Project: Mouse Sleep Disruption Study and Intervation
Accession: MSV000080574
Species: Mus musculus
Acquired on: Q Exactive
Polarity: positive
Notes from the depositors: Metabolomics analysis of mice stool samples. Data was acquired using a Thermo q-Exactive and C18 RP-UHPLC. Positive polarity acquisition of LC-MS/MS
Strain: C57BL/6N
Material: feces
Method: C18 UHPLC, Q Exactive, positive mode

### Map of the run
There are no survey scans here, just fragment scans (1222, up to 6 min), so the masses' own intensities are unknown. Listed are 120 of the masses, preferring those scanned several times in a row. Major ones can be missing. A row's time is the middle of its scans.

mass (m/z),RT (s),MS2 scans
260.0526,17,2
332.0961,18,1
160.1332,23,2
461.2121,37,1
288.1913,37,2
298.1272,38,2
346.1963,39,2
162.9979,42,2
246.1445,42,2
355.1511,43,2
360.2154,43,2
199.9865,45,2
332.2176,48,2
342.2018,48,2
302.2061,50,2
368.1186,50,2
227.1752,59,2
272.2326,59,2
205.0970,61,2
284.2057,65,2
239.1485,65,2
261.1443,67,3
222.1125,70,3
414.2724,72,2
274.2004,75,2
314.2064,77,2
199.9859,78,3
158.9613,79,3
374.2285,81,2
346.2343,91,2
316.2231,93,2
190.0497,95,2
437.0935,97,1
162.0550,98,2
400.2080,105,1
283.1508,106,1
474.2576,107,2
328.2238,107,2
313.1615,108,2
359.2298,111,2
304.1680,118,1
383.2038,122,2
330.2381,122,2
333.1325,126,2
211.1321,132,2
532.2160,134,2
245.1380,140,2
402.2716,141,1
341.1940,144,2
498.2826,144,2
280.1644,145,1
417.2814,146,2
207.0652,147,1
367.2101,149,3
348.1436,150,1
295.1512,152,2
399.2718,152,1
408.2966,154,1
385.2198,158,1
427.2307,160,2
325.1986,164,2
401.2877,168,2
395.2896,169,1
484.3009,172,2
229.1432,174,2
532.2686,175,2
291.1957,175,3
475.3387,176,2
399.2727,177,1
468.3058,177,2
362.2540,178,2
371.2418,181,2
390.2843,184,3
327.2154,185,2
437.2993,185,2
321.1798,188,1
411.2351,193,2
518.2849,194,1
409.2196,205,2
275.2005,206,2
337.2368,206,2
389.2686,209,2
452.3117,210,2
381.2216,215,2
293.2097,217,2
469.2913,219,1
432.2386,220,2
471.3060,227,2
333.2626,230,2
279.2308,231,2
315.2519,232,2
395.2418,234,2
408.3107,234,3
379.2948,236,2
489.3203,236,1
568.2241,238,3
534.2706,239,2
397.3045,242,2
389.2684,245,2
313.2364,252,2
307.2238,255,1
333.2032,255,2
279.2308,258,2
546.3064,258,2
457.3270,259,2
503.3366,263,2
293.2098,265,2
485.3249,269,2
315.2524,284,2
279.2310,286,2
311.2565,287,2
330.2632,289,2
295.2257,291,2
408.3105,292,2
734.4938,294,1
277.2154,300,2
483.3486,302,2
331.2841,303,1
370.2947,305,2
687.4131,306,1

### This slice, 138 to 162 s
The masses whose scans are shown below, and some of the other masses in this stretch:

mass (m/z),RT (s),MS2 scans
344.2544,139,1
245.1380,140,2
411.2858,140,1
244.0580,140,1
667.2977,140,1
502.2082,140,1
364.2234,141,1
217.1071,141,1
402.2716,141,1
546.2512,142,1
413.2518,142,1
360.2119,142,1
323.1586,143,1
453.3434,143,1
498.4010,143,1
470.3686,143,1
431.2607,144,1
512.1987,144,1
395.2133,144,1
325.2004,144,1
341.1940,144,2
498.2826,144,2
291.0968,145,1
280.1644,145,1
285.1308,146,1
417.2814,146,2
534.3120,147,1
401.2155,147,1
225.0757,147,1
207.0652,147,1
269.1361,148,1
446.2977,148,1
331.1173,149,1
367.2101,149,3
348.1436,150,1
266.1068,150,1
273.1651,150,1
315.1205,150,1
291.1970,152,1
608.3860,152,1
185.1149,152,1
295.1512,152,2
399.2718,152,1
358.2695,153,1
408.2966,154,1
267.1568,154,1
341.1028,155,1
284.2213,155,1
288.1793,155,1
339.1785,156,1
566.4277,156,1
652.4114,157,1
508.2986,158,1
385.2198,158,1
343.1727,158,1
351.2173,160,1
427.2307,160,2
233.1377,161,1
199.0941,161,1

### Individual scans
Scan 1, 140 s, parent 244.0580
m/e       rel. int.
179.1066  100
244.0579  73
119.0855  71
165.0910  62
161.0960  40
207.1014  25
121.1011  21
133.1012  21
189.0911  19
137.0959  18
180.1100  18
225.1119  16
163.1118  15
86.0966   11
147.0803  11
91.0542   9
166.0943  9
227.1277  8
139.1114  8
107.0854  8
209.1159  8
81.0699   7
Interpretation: Best ion formula, uncertain: C11H11NNaO4+. Another ion of the same compound would help confirm this. Some main peaks are unassigned, so the spectrum may be mixed.

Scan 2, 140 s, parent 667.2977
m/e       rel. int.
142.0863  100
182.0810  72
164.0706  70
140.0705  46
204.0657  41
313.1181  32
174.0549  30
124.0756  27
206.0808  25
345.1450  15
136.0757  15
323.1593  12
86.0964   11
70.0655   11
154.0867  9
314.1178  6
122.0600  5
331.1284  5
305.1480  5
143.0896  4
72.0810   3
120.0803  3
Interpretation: Best ion formula, uncertain: C34H43N4O10+. This scan alone may not settle the call.
Peak assignments:
  345.1450: C18H21N2O5+
  331.1284: C17H19N2O5+
  323.1593: C16H23N2O5+
  313.1181: C17H17N2O4+
  305.1480: C16H21N2O4+
  206.0808: C11H12NO3+
  204.0657: C11H10NO3+
  182.0810: C9H12NO3+
  174.0549: C10H8NO2+
  164.0706: C9H10NO2+
  154.0867: C8H12NO2+
  142.0863: C7H12NO2+
  140.0705: C7H10NO2+
  136.0757: C8H10NO+
  124.0756: C7H10NO+
  122.0600: C7H8NO+
  86.0964: C5H12N+
  70.0655: C4H8N+

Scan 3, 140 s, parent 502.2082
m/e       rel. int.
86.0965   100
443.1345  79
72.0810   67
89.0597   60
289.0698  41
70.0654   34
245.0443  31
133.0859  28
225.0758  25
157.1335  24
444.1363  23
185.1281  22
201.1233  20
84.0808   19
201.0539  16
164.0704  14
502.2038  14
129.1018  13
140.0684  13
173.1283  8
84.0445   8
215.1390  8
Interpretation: Best ion formula, uncertain: C27H28N5O5+. This spectrum alone may not be enough to confirm it.
Peak assignments:
  502.2038: C27H28N5O5+ precursor
  443.1345: C24H19N4O5+ (C3H9N lost)
  215.1390: C10H19N2O3+
  201.1233: C9H17N2O3+
  201.0539: C12H9O3+
  185.1281: C9H17N2O2+
  173.1283: C8H17N2O2+
  164.0704: C9H10NO2+
  157.1335: C8H17N2O+
  140.0684: C5H8N4O+•
  129.1018: C6H13N2O+
  86.0965: C5H12N+
  84.0808: C5H10N+
  84.0445: C4H6NO+
  72.0810: C4H10N+
  70.0654: C4H8N+

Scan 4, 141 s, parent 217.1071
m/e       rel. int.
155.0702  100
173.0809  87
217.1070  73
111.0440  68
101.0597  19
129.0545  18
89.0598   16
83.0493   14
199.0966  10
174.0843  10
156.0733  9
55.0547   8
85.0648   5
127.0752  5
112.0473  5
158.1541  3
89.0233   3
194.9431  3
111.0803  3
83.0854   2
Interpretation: [M+H]+ of C10H16O5; best candidate, uncertain: Lactone G (AA-DEG), O=C1CCCCC(=O)OCCOCCO1.
Peak assignments:
  217.1070: C10H17O5+ precursor
  199.0966: C10H15O4+ (H2O lost)
  173.0809: C8H13O4+ (C2H4O lost)
  155.0702: C8H11O3+ (C2H6O2 lost)
  129.0545: C6H9O3+ (C4H8O2 lost)
  127.0752: C7H11O2+ (C3H6O3 lost)
  111.0440: C6H7O2+
  101.0597: C5H9O2+
  89.0598: C4H9O2+
  85.0648: C5H9O+
  83.0493: C5H7O+
  55.0547: C4H7+
Candidates for C10H16O5 [M+H]+, with the chance of each:
  Lactone G (AA-DEG), O=C1CCCCC(=O)OCCOCCO1 63%
  not listed 37%

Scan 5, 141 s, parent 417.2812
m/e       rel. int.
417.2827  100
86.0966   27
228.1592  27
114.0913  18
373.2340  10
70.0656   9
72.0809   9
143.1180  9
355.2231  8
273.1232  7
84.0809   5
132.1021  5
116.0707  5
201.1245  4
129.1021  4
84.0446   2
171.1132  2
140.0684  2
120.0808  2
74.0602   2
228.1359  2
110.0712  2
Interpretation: Fragments with one fitting formula: 120.0808 C8H10N+, 116.0707 C5H10NO2+, 86.0966 C5H12N+, 84.0809 C5H10N+, 84.0446 C4H6NO+, 74.0602 C3H8NO+, 72.0809 C4H10N+, 70.0656 C4H8N+. Often a marker: 86.0966 (leucine or isoleucine immonium), 84.0809 (lysine or pipecolate immonium), 70.0656 (proline immonium); isomers are possible. No confident formula. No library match.

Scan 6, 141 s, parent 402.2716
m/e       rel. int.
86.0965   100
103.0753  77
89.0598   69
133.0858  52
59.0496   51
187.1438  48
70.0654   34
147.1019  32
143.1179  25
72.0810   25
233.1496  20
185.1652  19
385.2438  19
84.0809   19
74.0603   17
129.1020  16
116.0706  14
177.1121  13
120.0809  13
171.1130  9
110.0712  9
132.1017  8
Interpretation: Neutral losses: NH3 to 385.2438. Fragments with one fitting formula: 120.0809 C8H10N+, 116.0706 C5H10NO2+, 89.0598 C4H9O2+, 86.0965 C5H12N+, 84.0809 C5H10N+, 74.0603 C3H8NO+, 72.0810 C4H10N+, 70.0654 C4H8N+, 59.0496 C3H7O+. Often a marker: 89.0598 (polyethylene glycol unit), 86.0965 (leucine or isoleucine immonium), 84.0809 (lysine or pipecolate immonium); isomers are possible. No confident formula. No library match.

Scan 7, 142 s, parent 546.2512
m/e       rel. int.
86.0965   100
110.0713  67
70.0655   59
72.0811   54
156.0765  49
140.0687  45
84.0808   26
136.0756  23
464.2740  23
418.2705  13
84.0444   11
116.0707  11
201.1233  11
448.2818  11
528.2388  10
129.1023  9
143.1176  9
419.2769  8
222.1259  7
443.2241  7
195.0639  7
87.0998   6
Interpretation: Best ion formula, uncertain: C24H37N5NaO8+. Another ion of the same compound would help confirm this.
Peak assignments:
  528.2388: C24H35N5NaO7+ (H2O lost)
  443.2241: C21H32N4NaO5+
  418.2705: C23H36N3O4+
  222.1259: C14H17NNa+
  156.0765: C6H10N3O2+
  143.1176: C7H15N2O+
  140.0687: C5H11NNaO2+
  136.0756: C8H10NO+
  129.1023: C6H13N2O+
  116.0707: C5H10NO2+
  110.0713: C5H8N3+
  86.0965: C5H12N+
  84.0808: C5H10N+
  84.0444: C4H6NO+
  72.0811: C4H10N+
  70.0655: C4H8N+

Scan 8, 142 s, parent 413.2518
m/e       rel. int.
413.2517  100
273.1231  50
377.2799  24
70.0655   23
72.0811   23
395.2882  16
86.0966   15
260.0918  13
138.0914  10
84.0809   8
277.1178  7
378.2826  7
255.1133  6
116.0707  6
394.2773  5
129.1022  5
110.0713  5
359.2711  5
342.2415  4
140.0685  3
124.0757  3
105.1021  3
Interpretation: Fragments with one fitting formula: 116.0707 C5H10NO2+, 105.1021 C4H13N2O+, 86.0966 C5H12N+, 84.0809 C5H10N+, 72.0811 C4H10N+, 70.0655 C4H8N+. Often a marker: 86.0966 (leucine or isoleucine immonium), 84.0809 (lysine or pipecolate immonium), 70.0655 (proline immonium); isomers are possible. No confident formula. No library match.

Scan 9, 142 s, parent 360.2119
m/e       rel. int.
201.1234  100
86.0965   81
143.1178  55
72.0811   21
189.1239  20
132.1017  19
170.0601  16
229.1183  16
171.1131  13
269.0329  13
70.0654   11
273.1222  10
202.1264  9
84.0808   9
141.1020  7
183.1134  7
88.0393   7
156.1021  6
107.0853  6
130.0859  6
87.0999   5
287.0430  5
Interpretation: Tentatively Asp-Ile-Leu, CCC(C)C(NC(=O)C(N)CC(=O)O)C(=O)NC(CC(C)C)C(=O)O or a related isomer (C16H29N3O6, [M+H]+). Class: Polypeptides.
Peak assignments:
  273.1222: C12H19NO6+•
  229.1183: C10H17N2O4+
  201.1234: C9H17N2O3+
  189.1239: C8H17N2O3+
  183.1134: C9H15N2O2+
  171.1131: C8H15N2O2+
  170.0601: C11H8NO+
  156.1021: C8H14NO2+
  143.1178: C7H15N2O+
  141.1020: C7H13N2O+
  132.1017: C6H14NO2+
  130.0859: C6H12NO2+
  107.0853: C8H11+
  88.0393: C3H6NO2+
  86.0965: C5H12N+
  84.0808: C5H10N+
  72.0811: C4H10N+
  70.0654: C4H8N+

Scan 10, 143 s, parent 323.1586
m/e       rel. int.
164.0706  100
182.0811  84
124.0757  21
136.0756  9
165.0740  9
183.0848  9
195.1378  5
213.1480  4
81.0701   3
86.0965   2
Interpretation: Best ion formula, uncertain: C16H23N2O5+.
Peak assignments:
  195.1378: C12H19O2+
  182.0811: C9H12NO3+
  164.0706: C9H10NO2+
  136.0756: C8H10NO+
  124.0757: C7H10NO+

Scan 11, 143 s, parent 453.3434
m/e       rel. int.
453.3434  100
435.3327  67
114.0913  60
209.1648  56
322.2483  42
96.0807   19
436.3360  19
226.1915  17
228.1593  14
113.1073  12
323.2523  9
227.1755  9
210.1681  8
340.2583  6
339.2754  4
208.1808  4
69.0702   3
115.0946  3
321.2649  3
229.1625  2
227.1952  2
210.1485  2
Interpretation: Ion formula C24H45N4O4+; adduct and structure open. Class: Lactams.
Peak assignments:
  453.3434: C24H45N4O4+ precursor
  435.3327: C24H43N4O3+ (H2O lost)
  340.2583: C18H34N3O3+
  339.2754: C18H35N4O2+
  322.2483: C18H32N3O2+
  321.2649: C18H33N4O+
  228.1593: C12H22NO3+
  227.1755: C12H23N2O2+
  226.1915: C12H24N3O+
  209.1648: C12H21N2O+
  208.1808: C12H22N3+
  114.0913: C6H12NO+
  113.1073: C6H13N2+
  96.0807: C6H10N+
  69.0702: C5H9+

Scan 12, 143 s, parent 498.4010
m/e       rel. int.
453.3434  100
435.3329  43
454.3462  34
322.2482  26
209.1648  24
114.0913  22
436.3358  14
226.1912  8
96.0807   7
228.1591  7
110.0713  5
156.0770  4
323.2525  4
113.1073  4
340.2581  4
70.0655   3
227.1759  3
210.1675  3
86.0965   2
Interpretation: Best ion formula, uncertain: C25H56NO8+. Class: Organooxygen compounds. This scan alone may not settle the call.
Peak assignments:
  453.3434: C23H49O8+ (C2H7N lost)
  435.3329: C23H47O7+
  228.1591: C12H22NO3+

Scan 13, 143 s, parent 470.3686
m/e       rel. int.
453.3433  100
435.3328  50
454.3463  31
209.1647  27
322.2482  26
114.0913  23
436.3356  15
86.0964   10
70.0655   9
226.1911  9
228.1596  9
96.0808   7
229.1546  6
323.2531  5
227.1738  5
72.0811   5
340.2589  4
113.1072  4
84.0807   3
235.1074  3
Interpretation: [M+NH4]+ of C24H44N4O4; best candidate, uncertain: O=C1CCCCCNC(=O)CCCCCNC(=O)CCCCCNC(=O)CCCCCN1.
Peak assignments:
  453.3433: C24H45N4O4+ (NH3 lost)
  435.3328: C24H43N4O3+ (H2O + NH3 lost)
  340.2589: C18H34N3O3+
  322.2482: C18H32N3O2+
  229.1546: C11H21N2O3+
  228.1596: C12H22NO3+
  226.1911: C12H24N3O+
  209.1647: C12H21N2O+
  114.0913: C6H12NO+
  96.0808: C6H10N+
  86.0964: C5H12N+
  72.0811: C4H10N+
  70.0655: C4H8N+
Candidates for C24H44N4O4 [M+NH4]+, with the chance of each:
  O=C1CCCCCNC(=O)CCCCCNC(=O)CCCCCNC(=O)CCCCCN1 60%
  not listed 40%

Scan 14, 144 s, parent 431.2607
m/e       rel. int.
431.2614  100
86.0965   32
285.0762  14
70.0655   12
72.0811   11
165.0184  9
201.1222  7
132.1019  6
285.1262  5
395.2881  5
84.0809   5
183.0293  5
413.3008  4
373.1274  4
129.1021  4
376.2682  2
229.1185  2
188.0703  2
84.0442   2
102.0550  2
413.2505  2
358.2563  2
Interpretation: Fragments with one fitting formula: 102.0550 C4H8NO2+, 86.0965 C5H12N+, 84.0809 C5H10N+, 84.0442 C4H6NO+, 72.0811 C4H10N+, 70.0655 C4H8N+. Often a marker: 86.0965 (leucine or isoleucine immonium), 84.0809 (lysine or pipecolate immonium), 70.0655 (proline immonium); isomers are possible. No confident formula. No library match.

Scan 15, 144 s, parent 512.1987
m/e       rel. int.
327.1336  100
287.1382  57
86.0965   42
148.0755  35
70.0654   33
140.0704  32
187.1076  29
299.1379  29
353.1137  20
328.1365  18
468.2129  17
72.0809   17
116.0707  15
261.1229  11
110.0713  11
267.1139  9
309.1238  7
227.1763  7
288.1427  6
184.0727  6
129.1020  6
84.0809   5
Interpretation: Best ion formula, uncertain: C26H30N3O8+.
Peak assignments:
  468.2129: C25H30N3O6+ (CO2 lost)
  353.1137: C19H17N2O5+
  327.1336: C18H19N2O4+
  309.1238: C18H17N2O3+
  299.1379: C17H19N2O3+
  287.1382: C16H19N2O3+
  267.1139: C16H15N2O2+
  261.1229: C14H17N2O3+
  227.1763: C12H23N2O2+
  187.1076: C8H15N2O3+
  148.0755: C9H10NO+
  140.0704: C7H10NO2+
  129.1020: C6H13N2O+
  116.0707: C5H10NO2+
  110.0713: C5H8N3+
  86.0965: C5H12N+
  84.0809: C5H10N+
  72.0809: C4H10N+
  70.0654: C4H8N+

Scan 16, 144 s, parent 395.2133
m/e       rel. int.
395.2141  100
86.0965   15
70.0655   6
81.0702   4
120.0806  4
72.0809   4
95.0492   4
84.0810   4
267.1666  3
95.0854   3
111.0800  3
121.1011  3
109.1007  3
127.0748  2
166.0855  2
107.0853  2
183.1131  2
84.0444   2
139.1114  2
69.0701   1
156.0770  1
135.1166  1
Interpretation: Best ion formula, uncertain: C18H32N2NaO6+. Another ion of the same compound would help confirm this.
Peak assignments:
  395.2141: C18H32N2NaO6+ precursor
  267.1666: C12H24N2NaO3+
  166.0855: C9H12NO2+
  156.0770: C9H11NNa+
  139.1114: C9H15O+
  135.1166: C10H15+
  127.0748: C7H11O2+
  121.1011: C9H13+
  120.0806: C8H10N+
  111.0800: C7H11O+
  109.1007: C8H13+
  107.0853: C8H11+
  95.0854: C7H11+
  95.0492: C6H7O+
  86.0965: C5H12N+
  84.0810: C5H10N+
  84.0444: C4H6NO+
  81.0702: C6H9+
  72.0809: C4H10N+
  70.0655: C4H8N+
  69.0701: C5H9+

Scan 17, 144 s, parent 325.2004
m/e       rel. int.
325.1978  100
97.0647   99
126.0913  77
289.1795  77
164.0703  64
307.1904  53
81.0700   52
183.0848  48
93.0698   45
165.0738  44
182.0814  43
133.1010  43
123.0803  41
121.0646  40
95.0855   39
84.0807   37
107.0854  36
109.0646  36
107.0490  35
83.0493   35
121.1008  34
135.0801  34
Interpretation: Neutral losses: H2O to 307.1904, 2 H2O to 289.1795. Fragments with one fitting formula: 133.1010 C10H13+, 121.1008 C9H13+, 107.0854 C8H11+, 95.0855 C7H11+, 93.0698 C7H9+, 84.0807 C5H10N+, 81.0700 C6H9+. Often a marker: 84.0807 (lysine or pipecolate immonium); isomers are possible. No confident formula. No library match.

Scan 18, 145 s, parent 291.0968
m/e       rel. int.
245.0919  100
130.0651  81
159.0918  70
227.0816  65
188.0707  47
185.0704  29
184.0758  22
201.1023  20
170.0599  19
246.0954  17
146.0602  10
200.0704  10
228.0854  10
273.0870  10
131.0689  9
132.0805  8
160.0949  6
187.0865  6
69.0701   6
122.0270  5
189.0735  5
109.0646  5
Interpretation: [M+H]+ of C14H14N2O5; best candidate, uncertain: Malonyltryptophan, O=C(O)CC(=O)NC(Cc1c[nH]c2ccccc12)C(=O)O. Class: Carboxylic acids and derivatives.
Peak assignments:
  273.0870: C14H13N2O4+ (H2O lost)
  245.0919: C13H13N2O3+ (CH2O2 lost)
  227.0816: C13H11N2O2+ (CH2O2 + H2O lost)
  201.1023: C12H13N2O+ (C2H2O4 lost)
  200.0704: C12H10NO2+ (C2H5NO3 lost)
  188.0707: C11H10NO2+
  187.0865: C11H11N2O+
  185.0704: C11H9N2O+
  184.0758: C12H10NO+
  170.0599: C11H8NO+
  159.0918: C10H11N2+
  146.0602: C9H8NO+
  132.0805: C9H10N+
  130.0651: C9H8N+
  109.0646: C7H9O+
  69.0701: C5H9+
Candidates for C14H14N2O5 [M+H]+, with the chance of each:
  Malonyltryptophan, O=C(O)CC(=O)NC(Cc1c[nH]c2ccccc12)C(=O)O 66%
  not listed 34%

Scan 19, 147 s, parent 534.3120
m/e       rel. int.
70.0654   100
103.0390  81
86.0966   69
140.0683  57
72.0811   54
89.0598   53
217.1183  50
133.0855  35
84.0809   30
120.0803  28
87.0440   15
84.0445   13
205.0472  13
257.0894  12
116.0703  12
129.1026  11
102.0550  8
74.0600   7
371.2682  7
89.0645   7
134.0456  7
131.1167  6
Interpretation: Best ion formula, uncertain: C22H48NO13+.
Peak assignments:
  257.0894: C11H15NO6+•
  133.0855: C6H13O3+
  103.0390: C4H7O3+
  89.0598: C4H9O2+
  87.0440: C4H7O2+

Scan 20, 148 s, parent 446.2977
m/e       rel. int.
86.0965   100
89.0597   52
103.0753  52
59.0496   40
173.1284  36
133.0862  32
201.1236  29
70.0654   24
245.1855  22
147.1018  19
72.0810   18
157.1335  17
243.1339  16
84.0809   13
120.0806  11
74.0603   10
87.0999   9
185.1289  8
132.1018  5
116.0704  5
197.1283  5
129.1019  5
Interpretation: Fragments with one fitting formula: 120.0806 C8H10N+, 116.0704 C5H10NO2+, 89.0597 C4H9O2+, 86.0965 C5H12N+, 84.0809 C5H10N+, 74.0603 C3H8NO+, 72.0810 C4H10N+, 70.0654 C4H8N+, 59.0496 C3H7O+. Often a marker: 89.0597 (polyethylene glycol unit), 86.0965 (leucine or isoleucine immonium), 70.0654 (proline immonium); isomers are possible. No confident formula. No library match.

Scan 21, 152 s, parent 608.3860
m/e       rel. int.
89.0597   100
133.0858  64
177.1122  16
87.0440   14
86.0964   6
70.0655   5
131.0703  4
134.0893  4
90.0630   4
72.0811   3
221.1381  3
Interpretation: Ion formula C26H58NO14+; adduct and structure open. Class: Organooxygen compounds.
Peak assignments:
  177.1122: C8H17O4+
  133.0858: C6H13O3+
  131.0703: C6H11O3+
  89.0597: C4H9O2+
  87.0440: C4H7O2+

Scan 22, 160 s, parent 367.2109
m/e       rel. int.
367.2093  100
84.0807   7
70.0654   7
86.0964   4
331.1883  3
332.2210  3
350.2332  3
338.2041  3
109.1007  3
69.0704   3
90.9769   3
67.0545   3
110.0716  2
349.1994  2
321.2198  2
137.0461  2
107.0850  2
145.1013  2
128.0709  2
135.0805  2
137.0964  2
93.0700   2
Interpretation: Neutral losses: H2O to 349.1994, 2 H2O to 331.1883. Fragments with one fitting formula: 145.1013 C11H13+, 109.1007 C8H13+, 107.0850 C8H11+, 93.0700 C7H9+, 86.0964 C5H12N+, 84.0807 C5H10N+, 70.0654 C4H8N+, 69.0704 C5H9+, 67.0545 C5H7+. Often a marker: 86.0964 (leucine or isoleucine immonium), 84.0807 (lysine or pipecolate immonium), 70.0654 (proline immonium); isomers are possible. No confident formula. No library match.

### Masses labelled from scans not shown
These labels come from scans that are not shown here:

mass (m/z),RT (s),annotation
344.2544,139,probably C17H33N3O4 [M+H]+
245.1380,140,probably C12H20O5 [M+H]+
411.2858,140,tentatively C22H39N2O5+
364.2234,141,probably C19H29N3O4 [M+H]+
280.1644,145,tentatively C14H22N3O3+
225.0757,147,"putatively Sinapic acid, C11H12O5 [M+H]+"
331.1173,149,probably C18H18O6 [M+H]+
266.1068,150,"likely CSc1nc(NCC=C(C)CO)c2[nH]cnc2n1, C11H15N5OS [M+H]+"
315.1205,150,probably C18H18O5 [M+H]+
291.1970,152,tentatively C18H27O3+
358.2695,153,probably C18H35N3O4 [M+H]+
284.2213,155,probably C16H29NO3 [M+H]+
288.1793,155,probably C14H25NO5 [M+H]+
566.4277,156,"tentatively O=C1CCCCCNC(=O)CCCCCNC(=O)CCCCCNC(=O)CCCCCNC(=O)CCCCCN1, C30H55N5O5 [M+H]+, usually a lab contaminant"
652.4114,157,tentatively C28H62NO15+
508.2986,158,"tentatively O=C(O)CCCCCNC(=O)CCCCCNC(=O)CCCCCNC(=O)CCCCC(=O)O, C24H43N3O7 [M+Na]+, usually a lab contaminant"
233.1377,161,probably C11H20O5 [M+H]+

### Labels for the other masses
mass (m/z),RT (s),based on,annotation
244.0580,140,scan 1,tentatively C11H11NNaO4+ (the spectrum may be mixed)
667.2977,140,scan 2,tentatively C34H43N4O10+
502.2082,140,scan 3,tentatively C27H28N5O5+
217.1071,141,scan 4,"tentatively Lactone G (AA-DEG), C10H16O5 [M+H]+, usually a lab contaminant"
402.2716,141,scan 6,unknown
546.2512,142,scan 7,tentatively C24H37N5NaO8+
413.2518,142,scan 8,unknown
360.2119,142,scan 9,"tentatively Asp-Ile-Leu or an isomer, C16H29N3O6 [M+H]+"
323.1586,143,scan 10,tentatively C16H23N2O5+
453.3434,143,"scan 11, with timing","probably [M+H]+ of the molecule that gives 470.3686 (tentatively O=C1CCCCCNC(=O)CCCCCNC(=O)CCCCCNC(=O)CCCCCN1), usually a lab contaminant"
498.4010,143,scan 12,tentatively C25H56NO8+
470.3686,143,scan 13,"tentatively O=C1CCCCCNC(=O)CCCCCNC(=O)CCCCCNC(=O)CCCCCN1, C24H44N4O4 [M+NH4]+, usually a lab contaminant"
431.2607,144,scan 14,unknown
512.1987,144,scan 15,tentatively C26H30N3O8+
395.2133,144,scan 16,tentatively C18H32N2NaO6+
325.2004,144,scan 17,unknown
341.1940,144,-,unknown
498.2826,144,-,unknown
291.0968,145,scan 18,"tentatively Malonyltryptophan, C14H14N2O5 [M+H]+"
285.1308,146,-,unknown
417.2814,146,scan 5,unknown
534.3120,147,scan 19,tentatively C22H48NO13+
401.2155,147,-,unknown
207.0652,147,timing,probably [M+H-H2O]+ of the molecule that gives 225.0757 (putatively Sinapic acid)
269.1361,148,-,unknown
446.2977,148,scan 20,unknown
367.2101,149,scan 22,unknown
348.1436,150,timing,probably [M+NH4]+ of the molecule that gives 331.1173 (C18H18O6)
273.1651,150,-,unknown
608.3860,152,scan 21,C26H58NO14+
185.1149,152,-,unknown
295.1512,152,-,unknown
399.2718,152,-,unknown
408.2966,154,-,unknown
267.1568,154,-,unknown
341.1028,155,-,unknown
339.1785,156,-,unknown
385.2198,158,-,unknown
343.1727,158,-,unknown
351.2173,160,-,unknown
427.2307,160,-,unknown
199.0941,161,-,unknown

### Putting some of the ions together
- At 143 s, 2 masses probably come from one molecule, tentatively O=C1CCCCCNC(=O)CCCCCNC(=O)CCCCCNC(=O)CCCCCN1 (C24H44N4O4), usually a lab contaminant: 470.3686 [M+NH4]+ and 453.3434 [M+H]+.
- At 147 s, 2 masses probably come from one molecule, putatively Sinapic acid (C11H12O5): 225.0757 [M+H]+ and 207.0652 [M+H-H2O]+.
- At 149 s, 2 masses probably come from one molecule, C18H18O6: 331.1173 [M+H]+ and 348.1436 [M+NH4]+.